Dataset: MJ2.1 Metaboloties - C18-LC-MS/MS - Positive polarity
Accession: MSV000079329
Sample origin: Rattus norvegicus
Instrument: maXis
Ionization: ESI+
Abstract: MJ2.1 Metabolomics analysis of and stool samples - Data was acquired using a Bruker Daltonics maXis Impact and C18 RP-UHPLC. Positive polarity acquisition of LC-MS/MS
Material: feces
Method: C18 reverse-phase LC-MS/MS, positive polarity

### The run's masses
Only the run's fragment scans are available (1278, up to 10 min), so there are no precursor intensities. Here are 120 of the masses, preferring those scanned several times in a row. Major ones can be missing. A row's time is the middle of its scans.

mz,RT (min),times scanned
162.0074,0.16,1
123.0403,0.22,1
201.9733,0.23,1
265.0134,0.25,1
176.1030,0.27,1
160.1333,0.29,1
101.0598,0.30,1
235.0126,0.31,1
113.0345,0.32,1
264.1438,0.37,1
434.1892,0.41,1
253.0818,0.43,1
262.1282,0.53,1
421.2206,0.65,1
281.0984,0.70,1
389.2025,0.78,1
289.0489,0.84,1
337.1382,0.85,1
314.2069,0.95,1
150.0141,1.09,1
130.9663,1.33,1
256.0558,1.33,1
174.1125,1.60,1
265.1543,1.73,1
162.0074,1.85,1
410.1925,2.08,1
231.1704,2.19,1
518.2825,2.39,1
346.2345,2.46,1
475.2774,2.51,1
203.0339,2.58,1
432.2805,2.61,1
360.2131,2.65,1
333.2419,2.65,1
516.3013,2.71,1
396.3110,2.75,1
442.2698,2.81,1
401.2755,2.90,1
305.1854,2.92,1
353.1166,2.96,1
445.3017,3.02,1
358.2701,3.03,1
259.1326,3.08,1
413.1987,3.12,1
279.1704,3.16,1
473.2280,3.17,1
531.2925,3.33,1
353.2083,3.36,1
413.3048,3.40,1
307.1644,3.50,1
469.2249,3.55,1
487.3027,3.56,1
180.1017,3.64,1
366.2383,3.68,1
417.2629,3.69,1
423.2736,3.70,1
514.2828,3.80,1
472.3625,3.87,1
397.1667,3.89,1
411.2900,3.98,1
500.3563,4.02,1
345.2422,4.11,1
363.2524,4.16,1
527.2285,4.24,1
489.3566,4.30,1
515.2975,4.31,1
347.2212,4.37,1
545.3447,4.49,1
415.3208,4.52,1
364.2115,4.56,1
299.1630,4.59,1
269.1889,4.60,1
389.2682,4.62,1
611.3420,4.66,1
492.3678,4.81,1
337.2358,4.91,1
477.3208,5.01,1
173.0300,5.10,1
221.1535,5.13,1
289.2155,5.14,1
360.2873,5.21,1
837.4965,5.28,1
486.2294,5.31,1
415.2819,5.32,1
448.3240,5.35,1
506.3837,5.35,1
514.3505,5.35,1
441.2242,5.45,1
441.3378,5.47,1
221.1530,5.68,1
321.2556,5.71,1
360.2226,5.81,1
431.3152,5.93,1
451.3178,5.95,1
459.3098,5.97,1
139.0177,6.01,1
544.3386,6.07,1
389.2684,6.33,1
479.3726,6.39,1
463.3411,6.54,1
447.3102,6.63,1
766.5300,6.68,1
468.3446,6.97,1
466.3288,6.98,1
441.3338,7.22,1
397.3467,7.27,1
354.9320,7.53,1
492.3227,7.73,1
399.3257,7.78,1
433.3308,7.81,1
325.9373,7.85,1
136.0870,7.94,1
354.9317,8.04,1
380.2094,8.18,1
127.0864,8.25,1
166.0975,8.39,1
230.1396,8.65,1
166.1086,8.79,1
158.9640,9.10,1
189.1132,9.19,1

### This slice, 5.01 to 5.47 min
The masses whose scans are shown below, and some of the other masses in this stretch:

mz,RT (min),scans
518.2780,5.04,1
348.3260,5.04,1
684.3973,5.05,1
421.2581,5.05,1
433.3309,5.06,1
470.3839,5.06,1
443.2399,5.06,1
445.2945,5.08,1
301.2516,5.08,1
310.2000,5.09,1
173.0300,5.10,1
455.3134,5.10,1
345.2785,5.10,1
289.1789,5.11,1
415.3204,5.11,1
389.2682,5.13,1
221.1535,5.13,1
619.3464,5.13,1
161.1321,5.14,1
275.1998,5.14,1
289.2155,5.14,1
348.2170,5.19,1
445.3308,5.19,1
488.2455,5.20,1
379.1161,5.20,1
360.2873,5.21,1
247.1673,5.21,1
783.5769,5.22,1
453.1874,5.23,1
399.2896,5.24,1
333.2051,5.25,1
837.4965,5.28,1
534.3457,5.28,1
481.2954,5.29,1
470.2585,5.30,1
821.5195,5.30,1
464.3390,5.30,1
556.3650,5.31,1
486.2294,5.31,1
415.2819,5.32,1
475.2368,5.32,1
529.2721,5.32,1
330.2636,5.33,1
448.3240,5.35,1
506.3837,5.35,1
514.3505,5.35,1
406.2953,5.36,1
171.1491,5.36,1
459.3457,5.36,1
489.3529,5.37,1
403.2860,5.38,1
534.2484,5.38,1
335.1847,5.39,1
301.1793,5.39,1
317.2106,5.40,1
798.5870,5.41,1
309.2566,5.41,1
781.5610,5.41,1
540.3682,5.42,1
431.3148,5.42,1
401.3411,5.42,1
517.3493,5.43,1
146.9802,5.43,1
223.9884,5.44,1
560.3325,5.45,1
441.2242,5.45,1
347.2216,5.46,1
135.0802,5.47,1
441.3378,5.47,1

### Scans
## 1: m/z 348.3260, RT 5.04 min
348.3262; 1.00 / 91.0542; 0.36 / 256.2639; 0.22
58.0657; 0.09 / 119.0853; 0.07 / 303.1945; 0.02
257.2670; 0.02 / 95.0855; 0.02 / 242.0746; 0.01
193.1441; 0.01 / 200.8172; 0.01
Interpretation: Composition C23H42NO+; not identified further. Estimated probability 1.00.
Fragment ions: 58.0657 C3H8N+ | 91.0542 C7H7+ | 95.0855 C7H11+ | 119.0853 C9H11+ | 256.2639 C16H34NO+ (C7H8 lost) | 348.3262 C23H42NO+ precursor

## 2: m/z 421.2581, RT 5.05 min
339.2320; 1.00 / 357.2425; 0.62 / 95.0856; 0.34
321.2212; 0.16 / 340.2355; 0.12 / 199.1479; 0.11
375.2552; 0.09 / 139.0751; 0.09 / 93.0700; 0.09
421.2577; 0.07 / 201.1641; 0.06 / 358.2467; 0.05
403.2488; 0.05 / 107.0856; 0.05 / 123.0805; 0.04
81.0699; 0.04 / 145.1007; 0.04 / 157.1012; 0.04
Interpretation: Composition C24H37O6+; not identified further. Estimated probability 1.00.
Fragment ions: 81.0699 C6H9+ | 93.0700 C7H9+ | 95.0856 C7H11+ | 107.0856 C8H11+ | 123.0805 C8H11O+ | 139.0751 C8H11O2+ | 145.1007 C11H13+ | 157.1012 C12H13+ | 199.1479 C15H19+ | 201.1641 C15H21+ | 321.2212 C23H29O+ | 339.2320 C23H31O2+ | 357.2425 C23H33O3+ (CH2O2 + H2O lost) | 403.2488 C24H35O5+ (H2O lost) | 421.2577 C24H37O6+ precursor

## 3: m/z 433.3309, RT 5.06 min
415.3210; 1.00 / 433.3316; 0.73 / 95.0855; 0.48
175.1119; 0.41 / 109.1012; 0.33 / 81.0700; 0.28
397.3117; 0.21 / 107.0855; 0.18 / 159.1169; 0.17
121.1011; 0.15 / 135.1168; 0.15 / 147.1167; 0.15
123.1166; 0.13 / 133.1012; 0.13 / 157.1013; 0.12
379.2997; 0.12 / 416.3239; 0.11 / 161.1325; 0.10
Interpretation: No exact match. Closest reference: cholestan-6-oxo-3,5-diol (LMST01010126), CC(C)CCCC(C)C1CCC2C3CC(=O)C4(O)CC(O)CCC4(C)C3CCC12C ([M+H-H2O]+ 401.3414), shifted by +31.9898 (+O2). 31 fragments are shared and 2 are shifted. That gives C27H45O4+. Most simply two more oxygens, position undetermined. Treat the relationship as a lead only.
Fragment ions: 81.0700 C6H9+ | 95.0855 C7H11+ | 107.0855 C8H11+ | 109.1012 C8H13+ | 121.1011 C9H13+ | 123.1166 C9H15+ | 133.1012 C10H13+ | 135.1168 C10H15+ | 147.1167 C11H15+ | 157.1013 C12H13+ | 159.1169 C12H15+ | 161.1325 C12H17+ | 175.1119 C12H15O+ | 397.3117 C27H41O2+ (2 H2O lost) | 415.3210 C27H43O3+ (H2O lost) | 433.3316 C27H45O4+ precursor

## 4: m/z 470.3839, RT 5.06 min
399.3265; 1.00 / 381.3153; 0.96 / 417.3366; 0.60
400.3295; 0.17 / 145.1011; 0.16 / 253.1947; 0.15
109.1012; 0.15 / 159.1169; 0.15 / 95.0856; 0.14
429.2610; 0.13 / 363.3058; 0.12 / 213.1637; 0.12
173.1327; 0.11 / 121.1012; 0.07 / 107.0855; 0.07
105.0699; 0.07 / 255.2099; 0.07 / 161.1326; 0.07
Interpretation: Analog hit: trihydroxycholestanoic acid | CC(CCCC(C)C1CCC2C3C(O)CC4CC(O)CCC4(C)C3CC(O)C12C)C(=O)O | [M+NH4]+ | delta +2.0157 | +H2. 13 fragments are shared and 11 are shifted. Ion C27H52NO5+, neutral C27H48O5. Treat the relationship as a lead only.
Fragment ions: 95.0856 C7H11+ | 105.0699 C8H9+ | 107.0855 C8H11+ | 109.1012 C8H13+ | 121.1012 C9H13+ | 145.1011 C11H13+ | 159.1169 C12H15+ | 161.1326 C12H17+ | 173.1327 C13H17+ | 213.1637 C16H21+ | 253.1947 C19H25+ | 255.2099 C19H27+ | 381.3153 C27H41O+ | 399.3265 C27H43O2+ | 417.3366 C27H45O3+ (2 H2O + NH3 lost)

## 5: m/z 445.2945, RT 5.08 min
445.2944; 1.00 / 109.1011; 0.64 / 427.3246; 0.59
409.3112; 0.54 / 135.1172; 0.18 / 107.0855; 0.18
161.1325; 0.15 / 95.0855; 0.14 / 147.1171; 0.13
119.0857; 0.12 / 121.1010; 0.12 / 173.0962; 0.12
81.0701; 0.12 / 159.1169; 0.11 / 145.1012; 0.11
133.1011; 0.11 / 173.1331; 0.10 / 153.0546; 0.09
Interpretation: Composition C27H41O5+; not identified further. Estimated probability 0.99.
Fragment ions: 81.0701 C6H9+ | 95.0855 C7H11+ | 107.0855 C8H11+ | 109.1011 C8H13+ | 119.0857 C9H11+ | 121.1010 C9H13+ | 133.1011 C10H13+ | 135.1172 C10H15+ | 145.1012 C11H13+ | 147.1171 C11H15+ | 153.0546 C8H9O3+ | 159.1169 C12H15+ | 161.1325 C12H17+ | 173.0962 C12H13O+ | 173.1331 C13H17+ | 445.2944 C27H41O5+ precursor

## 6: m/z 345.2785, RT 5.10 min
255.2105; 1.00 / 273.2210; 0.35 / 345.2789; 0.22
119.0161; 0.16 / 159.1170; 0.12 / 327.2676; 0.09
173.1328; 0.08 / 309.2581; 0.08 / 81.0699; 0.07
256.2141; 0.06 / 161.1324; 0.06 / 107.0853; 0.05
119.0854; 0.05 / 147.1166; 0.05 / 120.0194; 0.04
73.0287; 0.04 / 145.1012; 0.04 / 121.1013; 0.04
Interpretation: Composition C23H37O2+; not identified further. Estimated probability 1.00.
Fragment ions: 73.0287 C3H5O2+ | 81.0699 C6H9+ | 107.0853 C8H11+ | 119.0854 C9H11+ | 147.1166 C11H15+ | 159.1170 C12H15+ | 161.1324 C12H17+ | 173.1328 C13H17+ | 255.2105 C19H27+ (C4H10O2 lost) | 273.2210 C19H29O+ (C4H8O lost) | 309.2581 C23H33+ (2 H2O lost) | 327.2676 C23H35O+ (H2O lost) | 345.2789 C23H37O2+ precursor

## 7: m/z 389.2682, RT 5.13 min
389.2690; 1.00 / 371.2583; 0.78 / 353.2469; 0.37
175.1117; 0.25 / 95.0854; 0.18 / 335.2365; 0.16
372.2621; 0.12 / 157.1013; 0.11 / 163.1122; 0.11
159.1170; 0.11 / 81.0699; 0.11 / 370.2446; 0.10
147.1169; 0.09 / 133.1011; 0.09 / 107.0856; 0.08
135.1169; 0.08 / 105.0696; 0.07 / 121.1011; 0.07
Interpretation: Ion C24H37O4+, likely [M+H]+ of C24H36O4; structure open. Estimated probability 0.92. Class: Steroids and steroid derivatives.
Fragment ions: 81.0699 C6H9+ | 95.0854 C7H11+ | 105.0696 C8H9+ | 107.0856 C8H11+ | 121.1011 C9H13+ | 133.1011 C10H13+ | 135.1169 C10H15+ | 147.1169 C11H15+ | 157.1013 C12H13+ | 159.1170 C12H15+ | 163.1122 C11H15O+ | 175.1117 C12H15O+ | 335.2365 C24H31O+ (3 H2O lost) | 353.2469 C24H33O2+ (2 H2O lost) | 371.2583 C24H35O3+ (H2O lost) | 389.2690 C24H37O4+ precursor

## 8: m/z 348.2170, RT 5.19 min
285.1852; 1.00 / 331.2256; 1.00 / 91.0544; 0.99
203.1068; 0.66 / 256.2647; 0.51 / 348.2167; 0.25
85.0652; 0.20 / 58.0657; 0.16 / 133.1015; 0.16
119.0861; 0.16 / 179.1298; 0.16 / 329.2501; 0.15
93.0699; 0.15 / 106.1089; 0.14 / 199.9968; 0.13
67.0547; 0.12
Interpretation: Composition C20H30NO4+; not identified further. Estimated probability 0.91.
Fragment ions: 58.0657 C3H8N+ | 67.0547 C5H7+ | 85.0652 C5H9O+ | 91.0544 C7H7+ | 93.0699 C7H9+ | 119.0861 C9H11+ | 133.1015 C10H13+ | 179.1298 C11H17NO+• | 203.1068 C13H15O2+ | 285.1852 C19H25O2+ (CH5NO2 lost) | 348.2167 C20H30NO4+ precursor

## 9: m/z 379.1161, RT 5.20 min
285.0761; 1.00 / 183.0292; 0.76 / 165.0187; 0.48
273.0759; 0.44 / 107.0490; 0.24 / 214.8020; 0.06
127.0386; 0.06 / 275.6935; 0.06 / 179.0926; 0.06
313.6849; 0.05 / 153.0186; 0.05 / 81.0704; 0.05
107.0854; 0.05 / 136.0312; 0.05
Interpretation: Ion C22H19O6+, likely [M+H]+ of C22H18O6; structure open. Estimated probability 0.98. Class: Diarylheptanoids.
Fragment ions: 81.0704 C6H9+ | 107.0490 C7H7O+ | 107.0854 C8H11+ | 127.0386 C6H7O3+ | 153.0186 C7H5O4+ | 165.0187 C8H5O4+ | 183.0292 C8H7O5+ | 273.0759 C15H13O5+ | 285.0761 C16H13O5+ (C6H6O lost)
Possible structures for C22H18O6 [M+H]+ (probability): Phelligrin A, O=C1CC(c2ccc(O)cc2)Oc2cc(O)c(Cc3ccccc3O)c(O)c21, p=0.13 | O=C1CC(c2ccc(O)cc2)Oc2c(Cc3ccccc3O)c(O)cc(O)c21 (in silico), p=0.04 | other, p=0.83

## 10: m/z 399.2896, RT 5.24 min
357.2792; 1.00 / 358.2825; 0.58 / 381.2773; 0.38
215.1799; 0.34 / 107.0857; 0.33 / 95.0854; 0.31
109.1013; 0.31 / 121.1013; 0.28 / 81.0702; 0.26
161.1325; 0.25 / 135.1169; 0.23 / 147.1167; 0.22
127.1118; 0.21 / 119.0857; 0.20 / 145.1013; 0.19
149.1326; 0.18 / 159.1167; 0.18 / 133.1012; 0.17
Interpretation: Composition C26H39O3+; not identified further. Estimated probability 0.95.
Fragment ions: 81.0702 C6H9+ | 95.0854 C7H11+ | 107.0857 C8H11+ | 109.1013 C8H13+ | 119.0857 C9H11+ | 121.1013 C9H13+ | 127.1118 C8H15O+ | 133.1012 C10H13+ | 135.1169 C10H15+ | 145.1013 C11H13+ | 147.1167 C11H15+ | 149.1326 C11H17+ | 159.1167 C12H15+ | 161.1325 C12H17+ | 215.1799 C16H23+ | 357.2792 C24H37O2+ (C2H2O lost)

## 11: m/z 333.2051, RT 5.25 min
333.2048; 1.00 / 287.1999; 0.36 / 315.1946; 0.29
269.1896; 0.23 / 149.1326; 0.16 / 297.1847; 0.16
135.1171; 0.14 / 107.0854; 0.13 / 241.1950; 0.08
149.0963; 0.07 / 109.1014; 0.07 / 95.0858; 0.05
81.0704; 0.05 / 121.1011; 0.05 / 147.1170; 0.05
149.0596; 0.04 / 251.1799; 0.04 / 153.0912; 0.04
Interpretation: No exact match. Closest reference: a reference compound, C=CC1(C)CC(O)C2(CCC3C(C)(C(=O)O)CCCC3(C)C2=O)C1 ([M+H]+ 335.2217), shifted by -2.0157 (-H2). 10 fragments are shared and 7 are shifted. Ion C20H29O4+, neutral C20H28O4. Reads as two fewer hydrogens (one more ring or double bond). The scaffold is a hypothesis.
Fragment ions: 107.0854 C8H11+ | 109.1014 C8H13+ | 121.1011 C9H13+ | 135.1171 C10H15+ | 147.1170 C11H15+ | 149.0963 C10H13O+ | 149.1326 C11H17+ | 241.1950 C18H25+ (C2H4O4 lost) | 251.1799 C19H23+ | 269.1896 C19H25O+ (CH2O2 + H2O lost) | 287.1999 C19H27O2+ (CH2O2 lost) | 297.1847 C20H25O2+ (2 H2O lost) | 315.1946 C20H27O3+ (H2O lost) | 333.2048 C20H29O4+ precursor

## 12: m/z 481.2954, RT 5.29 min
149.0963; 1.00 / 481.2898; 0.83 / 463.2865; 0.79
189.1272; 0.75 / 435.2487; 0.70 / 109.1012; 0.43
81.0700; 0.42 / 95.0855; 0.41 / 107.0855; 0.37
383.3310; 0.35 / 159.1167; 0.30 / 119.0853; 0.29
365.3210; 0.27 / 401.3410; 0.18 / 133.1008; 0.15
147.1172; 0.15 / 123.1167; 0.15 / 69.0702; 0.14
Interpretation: Precursor loses H2O to 463.2865. Fragments with one fitting formula: 159.1167 C12H15+, 149.0963 C10H13O+, 147.1172 C11H15+, 133.1008 C10H13+, 123.1167 C9H15+, 119.0853 C9H11+, 109.1012 C8H13+, 107.0855 C8H11+, 95.0855 C7H11+, 81.0700 C6H9+, 69.0702 C5H9+. Tentative formulas, best first: C31H37N4O+ 0.23. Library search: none.

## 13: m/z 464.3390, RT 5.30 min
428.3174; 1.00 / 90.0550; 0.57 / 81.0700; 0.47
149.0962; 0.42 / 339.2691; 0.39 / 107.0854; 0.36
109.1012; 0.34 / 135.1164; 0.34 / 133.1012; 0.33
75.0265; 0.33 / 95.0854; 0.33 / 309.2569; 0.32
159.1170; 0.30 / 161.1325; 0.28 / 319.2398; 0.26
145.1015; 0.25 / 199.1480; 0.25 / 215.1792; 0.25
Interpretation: Formula C27H45NO5, ion [M+H]+. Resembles Ala-DCA (CC(NC(=O)CCC(C)C1CCC2C3CCC4CC(O)CCC4(C)C3CC(O)C12C)C(=O)O) but not peak for peak; possibly an isomer. The isomer Alanine conjugated chenodeoxycholic acid (CC(NC(=O)CCC(C)C1CCC2C3C(O)CC4CC(O)CCC4(C)C3CCC12C)C(=O)O) fits about as well.
Fragment ions: 81.0700 C6H9+ | 90.0550 C3H8NO2+ | 95.0854 C7H11+ | 107.0854 C8H11+ | 109.1012 C8H13+ | 133.1012 C10H13+ | 135.1164 C10H15+ | 145.1015 C11H13+ | 159.1170 C12H15+ | 161.1325 C12H17+ | 199.1480 C15H19+ | 215.1792 C16H23+ | 339.2691 C24H35O+ | 428.3174 C27H42NO3+ (2 H2O lost)

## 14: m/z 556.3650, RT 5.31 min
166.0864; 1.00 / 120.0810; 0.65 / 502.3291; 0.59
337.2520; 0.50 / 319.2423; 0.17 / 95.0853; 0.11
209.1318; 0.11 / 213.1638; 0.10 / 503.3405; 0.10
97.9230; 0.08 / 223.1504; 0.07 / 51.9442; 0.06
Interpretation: [M+H]+ of C33H49NO6; best candidate, uncertain: Phe-CA, CC(CCC(=O)NC(Cc1ccccc1)C(=O)O)C1CCC2C3C(O)CC4CC(O)CCC4(C)C3CC(O)C12C. Estimated probability 0.53.
Fragment ions: 95.0853 C7H11+ | 120.0810 C8H10N+ | 166.0864 C9H12NO2+ | 209.1318 C16H17+ | 213.1638 C16H21+ | 319.2423 C24H31+ | 337.2520 C24H33O+ | 502.3291 C30H46O6+•
Possible structures for C33H49NO6 [M+H]+ (probability): Phe-CA, CC(CCC(=O)NC(Cc1ccccc1)C(=O)O)C1CCC2C3C(O)CC4CC(O)CCC4(C)C3CC(O)C12C, p=0.53 | other, p=0.47

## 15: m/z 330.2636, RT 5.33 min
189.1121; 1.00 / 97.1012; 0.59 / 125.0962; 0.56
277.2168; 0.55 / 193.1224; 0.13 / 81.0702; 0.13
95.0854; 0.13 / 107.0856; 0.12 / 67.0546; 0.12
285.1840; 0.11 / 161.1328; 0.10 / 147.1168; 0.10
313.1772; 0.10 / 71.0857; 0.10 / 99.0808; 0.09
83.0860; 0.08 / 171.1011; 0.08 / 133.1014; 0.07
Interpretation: Ion C18H36NO4+, likely [M+NH4]+ of C18H32O4; structure open. Estimated probability 0.71. Class: Fatty Acyls.
Fragment ions: 67.0546 C5H7+ | 71.0857 C5H11+ | 81.0702 C6H9+ | 83.0860 C6H11+ | 95.0854 C7H11+ | 97.1012 C7H13+ | 99.0808 C6H11O+ | 107.0856 C8H11+ | 125.0962 C8H13O+ | 133.1014 C10H13+ | 147.1168 C11H15+ | 161.1328 C12H17+ | 171.1011 C9H15O3+ | 189.1121 C9H17O4+ | 277.2168 C18H29O2+ (2 H2O + NH3 lost)
Possible structures for C18H32O4 [M+NH4]+ (probability): 9-[(Z)-non-2-enoxy]-9-oxononanoic acid, CCCCCCC=CCOC(=O)CCCCCCCC(=O)O, p=0.49 | other, p=0.51

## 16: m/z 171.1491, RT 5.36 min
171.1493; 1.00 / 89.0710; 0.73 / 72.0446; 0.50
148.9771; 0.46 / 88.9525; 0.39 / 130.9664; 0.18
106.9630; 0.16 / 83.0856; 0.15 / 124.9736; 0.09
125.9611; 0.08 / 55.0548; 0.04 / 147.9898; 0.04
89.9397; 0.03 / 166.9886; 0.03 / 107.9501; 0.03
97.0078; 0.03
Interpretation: Composition C9H19N2O+; not identified further. Estimated probability 0.96.
Fragment ions: 55.0548 C4H7+ | 72.0446 C3H6NO+ (C6H13N lost) | 83.0856 C6H11+ (C3H8N2O lost) | 89.0710 C3H9N2O+ (C6H10 lost) | 171.1493 C9H19N2O+ precursor
Possible structures for C9H18N2O [M+H]+ (probability): 3-Cyclohexyl-1,1-dimethylurea, CN(C)C(=O)NC1CCCCC1, p=0.37 | other, p=0.63

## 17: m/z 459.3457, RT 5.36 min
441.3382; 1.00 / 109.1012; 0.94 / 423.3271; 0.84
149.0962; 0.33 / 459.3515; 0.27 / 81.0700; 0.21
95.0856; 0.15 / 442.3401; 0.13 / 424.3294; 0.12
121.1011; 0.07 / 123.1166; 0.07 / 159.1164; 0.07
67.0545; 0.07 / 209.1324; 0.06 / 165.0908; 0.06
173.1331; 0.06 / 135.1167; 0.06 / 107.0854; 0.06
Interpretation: Ion formula probably C29H47O4+. Estimated probability 0.52.
Fragment ions: 67.0545 C5H7+ | 81.0700 C6H9+ | 95.0856 C7H11+ | 107.0854 C8H11+ | 109.1012 C8H13+ | 121.1011 C9H13+ | 123.1166 C9H15+ | 135.1167 C10H15+ | 149.0962 C10H13O+ | 159.1164 C12H15+ | 165.0908 C10H13O2+ | 173.1331 C13H17+ | 209.1324 C16H17+ | 423.3271 C29H43O2+ (2 H2O lost) | 441.3382 C29H45O3+ (H2O lost) | 459.3515 C29H47O4+ precursor

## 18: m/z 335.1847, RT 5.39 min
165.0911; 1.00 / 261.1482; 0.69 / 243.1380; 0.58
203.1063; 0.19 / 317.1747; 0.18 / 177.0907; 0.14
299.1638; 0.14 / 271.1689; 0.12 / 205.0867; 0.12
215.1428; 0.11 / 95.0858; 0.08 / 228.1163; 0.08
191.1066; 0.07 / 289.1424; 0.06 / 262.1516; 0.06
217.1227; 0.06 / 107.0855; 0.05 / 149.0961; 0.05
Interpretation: Composition C19H27O5+; not identified further. Estimated probability 0.99.
Fragment ions: 95.0858 C7H11+ | 107.0855 C8H11+ | 149.0961 C10H13O+ | 165.0911 C10H13O2+ | 177.0907 C11H13O2+ | 191.1066 C12H15O2+ | 203.1063 C13H15O2+ | 205.0867 C12H13O3+ | 215.1428 C15H19O+ | 217.1227 C14H17O2+ | 243.1380 C16H19O2+ (C3H8O3 lost) | 261.1482 C16H21O3+ (C3H6O2 lost) | 271.1689 C18H23O2+ (CH2O2 + H2O lost) | 289.1424 C17H21O4+ (C2H6O lost) | 299.1638 C19H23O3+ (2 H2O lost) | 317.1747 C19H25O4+ (H2O lost)

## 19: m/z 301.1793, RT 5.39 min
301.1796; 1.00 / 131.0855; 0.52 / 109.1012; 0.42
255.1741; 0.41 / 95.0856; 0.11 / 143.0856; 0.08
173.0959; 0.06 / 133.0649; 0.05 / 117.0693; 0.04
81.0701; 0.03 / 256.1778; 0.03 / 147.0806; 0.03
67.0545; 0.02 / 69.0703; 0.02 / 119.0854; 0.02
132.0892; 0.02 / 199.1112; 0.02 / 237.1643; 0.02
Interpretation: Composition C19H25O3+; not identified further. Estimated probability 1.00. Class: Prenol lipids.
Fragment ions: 67.0545 C5H7+ | 69.0703 C5H9+ | 81.0701 C6H9+ | 95.0856 C7H11+ | 109.1012 C8H13+ | 117.0693 C9H9+ | 131.0855 C10H11+ | 133.0649 C9H9O+ | 143.0856 C11H11+ | 147.0806 C10H11O+ | 173.0959 C12H13O+ | 255.1741 C18H23O+ (CH2O2 lost) | 301.1796 C19H25O3+ precursor

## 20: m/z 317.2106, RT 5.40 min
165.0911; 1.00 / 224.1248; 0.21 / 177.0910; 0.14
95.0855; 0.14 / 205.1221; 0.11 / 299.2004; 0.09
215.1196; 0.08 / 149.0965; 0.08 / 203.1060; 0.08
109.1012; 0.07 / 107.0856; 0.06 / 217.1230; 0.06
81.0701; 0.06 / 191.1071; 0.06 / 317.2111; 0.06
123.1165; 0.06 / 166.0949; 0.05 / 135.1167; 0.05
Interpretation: Composition C20H29O3+; not identified further. Estimated probability 0.99.
Fragment ions: 81.0701 C6H9+ | 95.0855 C7H11+ | 107.0856 C8H11+ | 109.1012 C8H13+ | 123.1165 C9H15+ | 135.1167 C10H15+ | 149.0965 C10H13O+ | 165.0911 C10H13O2+ | 177.0910 C11H13O2+ | 191.1071 C12H15O2+ | 203.1060 C13H15O2+ | 205.1221 C13H17O2+ | 217.1230 C14H17O2+ | 299.2004 C20H27O2+ (H2O lost) | 317.2111 C20H29O3+ precursor

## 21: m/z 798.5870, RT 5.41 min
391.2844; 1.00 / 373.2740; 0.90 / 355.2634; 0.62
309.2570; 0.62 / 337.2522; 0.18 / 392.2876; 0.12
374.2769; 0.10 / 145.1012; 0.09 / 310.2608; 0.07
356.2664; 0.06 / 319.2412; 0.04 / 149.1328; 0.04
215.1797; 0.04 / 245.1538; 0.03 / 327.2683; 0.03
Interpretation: [2M+NH4]+ of C24H38O4; best candidate, uncertain: 12-Ketolithocholic acid, CC(CCC(=O)O)C1CCC2C3CCC4CC(O)CCC4(C)C3CC(=O)C12C. Estimated probability 0.52. Class: Steroids and steroid derivatives. This ion alone may not settle the call.
Fragment ions: 145.1012 C11H13+ | 309.2570 C23H33+ | 319.2412 C24H31+ | 337.2522 C24H33O+ | 355.2634 C24H35O2+ | 373.2740 C24H37O3+ | 391.2844 C24H39O4+

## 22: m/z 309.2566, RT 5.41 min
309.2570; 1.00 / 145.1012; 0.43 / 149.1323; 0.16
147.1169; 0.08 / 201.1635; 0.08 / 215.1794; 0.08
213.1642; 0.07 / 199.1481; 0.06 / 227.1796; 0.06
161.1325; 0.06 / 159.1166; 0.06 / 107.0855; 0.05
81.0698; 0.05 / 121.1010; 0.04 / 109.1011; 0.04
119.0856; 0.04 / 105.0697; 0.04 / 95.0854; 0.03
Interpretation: Ion formula probably C23H33+. This ion alone may not settle the call. Estimated probability 0.79.
Fragment ions: 81.0698 C6H9+ | 95.0854 C7H11+ | 105.0697 C8H9+ | 107.0855 C8H11+ | 109.1011 C8H13+ | 119.0856 C9H11+ | 121.1010 C9H13+ | 145.1012 C11H13+ | 147.1169 C11H15+ | 149.1323 C11H17+ | 159.1166 C12H15+ | 161.1325 C12H17+ | 199.1481 C15H19+ | 201.1635 C15H21+ | 213.1642 C16H21+ (C7H12 lost) | 215.1794 C16H23+ (C7H10 lost) | 227.1796 C17H23+ (C6H10 lost) | 309.2570 C23H33+ precursor

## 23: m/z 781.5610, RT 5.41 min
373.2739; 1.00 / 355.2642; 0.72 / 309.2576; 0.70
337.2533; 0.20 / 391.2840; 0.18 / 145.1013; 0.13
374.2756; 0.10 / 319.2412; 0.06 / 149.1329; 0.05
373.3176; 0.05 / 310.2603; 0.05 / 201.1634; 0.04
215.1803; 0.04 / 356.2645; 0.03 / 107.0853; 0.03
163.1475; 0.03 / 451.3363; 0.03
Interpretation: Appears at about the same time as scan 21, and together they fit one molecule, C24H38O4, as [2M+NH4]+ there and [2M+H]+ here. The ion is then C48H77O8+.
Fragment ions: 145.1013 C11H13+ | 149.1329 C11H17+ | 201.1634 C15H21+ | 309.2576 C23H33+ | 319.2412 C24H31+ | 337.2533 C24H33O+ | 355.2642 C24H35O2+ | 373.2739 C24H37O3+ | 391.2840 C24H39O4+

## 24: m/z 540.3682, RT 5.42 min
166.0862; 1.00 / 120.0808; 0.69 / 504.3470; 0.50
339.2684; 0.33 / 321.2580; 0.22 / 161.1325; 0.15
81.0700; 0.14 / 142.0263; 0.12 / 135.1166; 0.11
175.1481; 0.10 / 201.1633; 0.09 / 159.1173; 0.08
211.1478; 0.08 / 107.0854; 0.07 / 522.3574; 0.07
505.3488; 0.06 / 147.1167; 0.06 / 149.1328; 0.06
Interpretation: Phe-DCA, CC(CCC(=O)NC(Cc1ccccc1)C(=O)O)C1CCC2C3CCC4CC(O)CCC4(C)C3CC(O)C12C or a close isomer (C33H49NO5, [M+H]+). Estimated probability 0.95.
Fragment ions: 81.0700 C6H9+ | 107.0854 C8H11+ | 120.0808 C8H10N+ | 135.1166 C10H15+ | 142.0263 C6H6O4+• | 147.1167 C11H15+ | 149.1328 C11H17+ | 159.1173 C12H15+ | 161.1325 C12H17+ | 166.0862 C9H12NO2+ | 175.1481 C13H19+ | 201.1633 C15H21+ | 211.1478 C16H19+ | 321.2580 C24H33+ | 339.2684 C24H35O+ | 504.3470 C33H46NO3+ (2 H2O lost) | 522.3574 C33H48NO4+ (H2O lost)
Possible structures for C33H49NO5 [M+H]+ (probability): Phe-DCA, CC(CCC(=O)NC(Cc1ccccc1)C(=O)O)C1CCC2C3CCC4CC(O)CCC4(C)C3CC(O)C12C, p=0.36 | Phenylalanine conjugated chenodeoxycholic acid, CC(CCC(=O)NC(Cc1ccccc1)C(=O)O)C1CCC2C3C(O)CC4CC(O)CCC4(C)C3CCC12C, p=0.04 | other, p=0.60

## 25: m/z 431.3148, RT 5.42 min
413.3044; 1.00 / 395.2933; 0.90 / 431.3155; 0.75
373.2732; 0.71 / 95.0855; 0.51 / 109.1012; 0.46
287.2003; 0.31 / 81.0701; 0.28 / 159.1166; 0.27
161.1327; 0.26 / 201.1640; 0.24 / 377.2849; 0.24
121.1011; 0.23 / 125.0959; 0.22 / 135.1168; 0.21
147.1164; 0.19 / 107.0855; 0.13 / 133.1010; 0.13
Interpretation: Level 3: related to the [M+H-2H2O]+ ion of Muricholic acid, CC(CCC(=O)O)C1CCC2C3C(O)C(O)C4CC(O)CCC4(C)C3CCC12C, with +C3H6O (+58.0419 Da). (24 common, 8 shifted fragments) That gives C27H43O4+. Treat the relationship as a lead only.
Fragment ions: 81.0701 C6H9+ | 95.0855 C7H11+ | 107.0855 C8H11+ | 109.1012 C8H13+ | 121.1011 C9H13+ | 125.0959 C8H13O+ | 133.1010 C10H13+ | 135.1168 C10H15+ | 147.1164 C11H15+ | 159.1166 C12H15+ | 161.1327 C12H17+ | 373.2732 C24H37O3+ (C3H6O lost) | 377.2849 C27H37O+ (3 H2O lost) | 395.2933 C27H39O2+ (2 H2O lost) | 413.3044 C27H41O3+ (H2O lost) | 431.3155 C27H43O4+ precursor

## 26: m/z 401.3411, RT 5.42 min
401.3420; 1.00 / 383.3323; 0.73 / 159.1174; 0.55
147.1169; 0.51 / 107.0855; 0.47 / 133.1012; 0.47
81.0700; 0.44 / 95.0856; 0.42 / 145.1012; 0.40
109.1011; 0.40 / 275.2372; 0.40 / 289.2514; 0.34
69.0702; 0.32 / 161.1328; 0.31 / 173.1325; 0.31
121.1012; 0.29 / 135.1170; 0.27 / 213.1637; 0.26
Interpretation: Composition C27H45O2+; not identified further. Estimated probability 1.00.
Fragment ions: 69.0702 C5H9+ | 81.0700 C6H9+ | 95.0856 C7H11+ | 107.0855 C8H11+ | 109.1011 C8H13+ | 121.1012 C9H13+ | 133.1012 C10H13+ | 135.1170 C10H15+ | 145.1012 C11H13+ | 147.1169 C11H15+ | 159.1174 C12H15+ | 161.1328 C12H17+ | 173.1325 C13H17+ | 213.1637 C16H21+ | 275.2372 C19H31O+ | 383.3323 C27H43O+ (H2O lost) | 401.3420 C27H45O2+ precursor

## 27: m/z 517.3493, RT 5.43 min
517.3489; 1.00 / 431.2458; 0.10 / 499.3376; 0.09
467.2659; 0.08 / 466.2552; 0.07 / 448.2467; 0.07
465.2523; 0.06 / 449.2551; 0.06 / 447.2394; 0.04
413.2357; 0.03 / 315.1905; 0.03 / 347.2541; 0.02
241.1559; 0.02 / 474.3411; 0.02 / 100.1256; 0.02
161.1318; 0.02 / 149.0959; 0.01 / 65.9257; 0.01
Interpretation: Ion formula probably C29H50NaO6+.

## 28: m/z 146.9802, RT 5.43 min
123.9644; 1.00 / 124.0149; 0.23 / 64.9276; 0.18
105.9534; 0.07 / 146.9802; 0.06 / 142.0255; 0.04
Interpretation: Likely inorganic or metal-containing ion. A better scan would help confirm this. Estimated probability 0.78.

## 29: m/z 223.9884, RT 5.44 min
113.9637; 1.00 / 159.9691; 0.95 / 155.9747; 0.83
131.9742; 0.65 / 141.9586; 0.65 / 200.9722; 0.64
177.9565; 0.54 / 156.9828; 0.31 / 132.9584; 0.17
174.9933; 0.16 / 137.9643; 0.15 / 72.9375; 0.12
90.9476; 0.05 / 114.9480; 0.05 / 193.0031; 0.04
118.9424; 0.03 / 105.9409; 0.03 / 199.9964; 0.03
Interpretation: Likely inorganic or metal-containing ion. Estimated probability 0.80.

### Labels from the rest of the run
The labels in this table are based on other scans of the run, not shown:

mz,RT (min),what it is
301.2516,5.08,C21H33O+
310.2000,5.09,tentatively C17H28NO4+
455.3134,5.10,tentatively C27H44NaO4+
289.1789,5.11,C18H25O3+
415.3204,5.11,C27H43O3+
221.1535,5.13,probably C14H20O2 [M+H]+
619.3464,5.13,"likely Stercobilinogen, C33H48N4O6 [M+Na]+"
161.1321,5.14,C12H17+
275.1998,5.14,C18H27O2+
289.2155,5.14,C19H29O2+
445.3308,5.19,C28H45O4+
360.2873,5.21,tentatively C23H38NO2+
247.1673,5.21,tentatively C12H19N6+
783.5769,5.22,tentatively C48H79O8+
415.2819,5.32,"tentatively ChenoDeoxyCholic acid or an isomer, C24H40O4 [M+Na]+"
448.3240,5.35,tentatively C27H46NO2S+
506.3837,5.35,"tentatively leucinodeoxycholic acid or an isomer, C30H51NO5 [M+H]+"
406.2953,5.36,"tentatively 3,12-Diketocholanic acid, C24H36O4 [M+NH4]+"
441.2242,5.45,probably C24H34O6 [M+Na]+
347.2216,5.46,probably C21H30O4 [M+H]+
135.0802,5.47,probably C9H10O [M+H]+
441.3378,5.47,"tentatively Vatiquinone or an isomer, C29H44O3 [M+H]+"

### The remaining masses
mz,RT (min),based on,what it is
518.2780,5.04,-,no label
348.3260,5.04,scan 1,C23H42NO+
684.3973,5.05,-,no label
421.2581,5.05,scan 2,C24H37O6+
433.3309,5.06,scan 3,C27H45O4+
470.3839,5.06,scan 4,probably C27H48O5 [M+NH4]+
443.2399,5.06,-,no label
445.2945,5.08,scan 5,C27H41O5+
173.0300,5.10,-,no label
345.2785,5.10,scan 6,C23H37O2+
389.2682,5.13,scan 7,probably C24H36O4 [M+H]+
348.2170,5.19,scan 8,C20H30NO4+
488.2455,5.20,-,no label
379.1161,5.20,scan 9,probably C22H18O6 [M+H]+
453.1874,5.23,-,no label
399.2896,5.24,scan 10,C26H39O3+
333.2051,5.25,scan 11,probably C20H28O4 [M+H]+
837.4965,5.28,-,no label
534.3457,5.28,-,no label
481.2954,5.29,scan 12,no label
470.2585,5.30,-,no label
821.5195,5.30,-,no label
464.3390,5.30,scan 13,"tentatively Ala-DCA or an isomer, C27H45NO5 [M+H]+"
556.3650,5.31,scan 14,"tentatively Phe-CA, C33H49NO6 [M+H]+"
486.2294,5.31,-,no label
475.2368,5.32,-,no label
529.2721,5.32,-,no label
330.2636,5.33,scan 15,probably C18H32O4 [M+NH4]+
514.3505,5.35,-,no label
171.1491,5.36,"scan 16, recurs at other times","C9H19N2O+ (perhaps background, or a peak's tail)"
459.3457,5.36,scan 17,tentatively C29H47O4+
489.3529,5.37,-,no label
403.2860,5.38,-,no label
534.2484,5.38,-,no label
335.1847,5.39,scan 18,C19H27O5+
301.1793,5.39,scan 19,C19H25O3+
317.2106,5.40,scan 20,C20H29O3+
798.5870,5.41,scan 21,"tentatively 12-Ketolithocholic acid, C24H38O4 [2M+NH4]+"
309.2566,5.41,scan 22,tentatively C23H33+
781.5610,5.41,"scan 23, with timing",probably [2M+H]+ of the molecule that gives 798.5870 (tentatively 12-Ketolithocholic acid)
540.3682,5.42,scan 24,"Phe-DCA or an isomer, C33H49NO5 [M+H]+"
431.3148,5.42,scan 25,C27H43O4+
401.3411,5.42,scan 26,C27H45O2+
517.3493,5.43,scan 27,tentatively C29H50NaO6+
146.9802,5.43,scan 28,probably an inorganic or metal-containing ion
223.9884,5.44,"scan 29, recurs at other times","probably an inorganic or metal-containing ion (perhaps background, or a peak's tail)"
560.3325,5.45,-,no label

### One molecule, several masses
- At 5.41 min, 2 masses probably come from one molecule, tentatively 12-Ketolithocholic acid (C24H38O4): 798.5870 [2M+NH4]+ and 781.5610 [2M+H]+.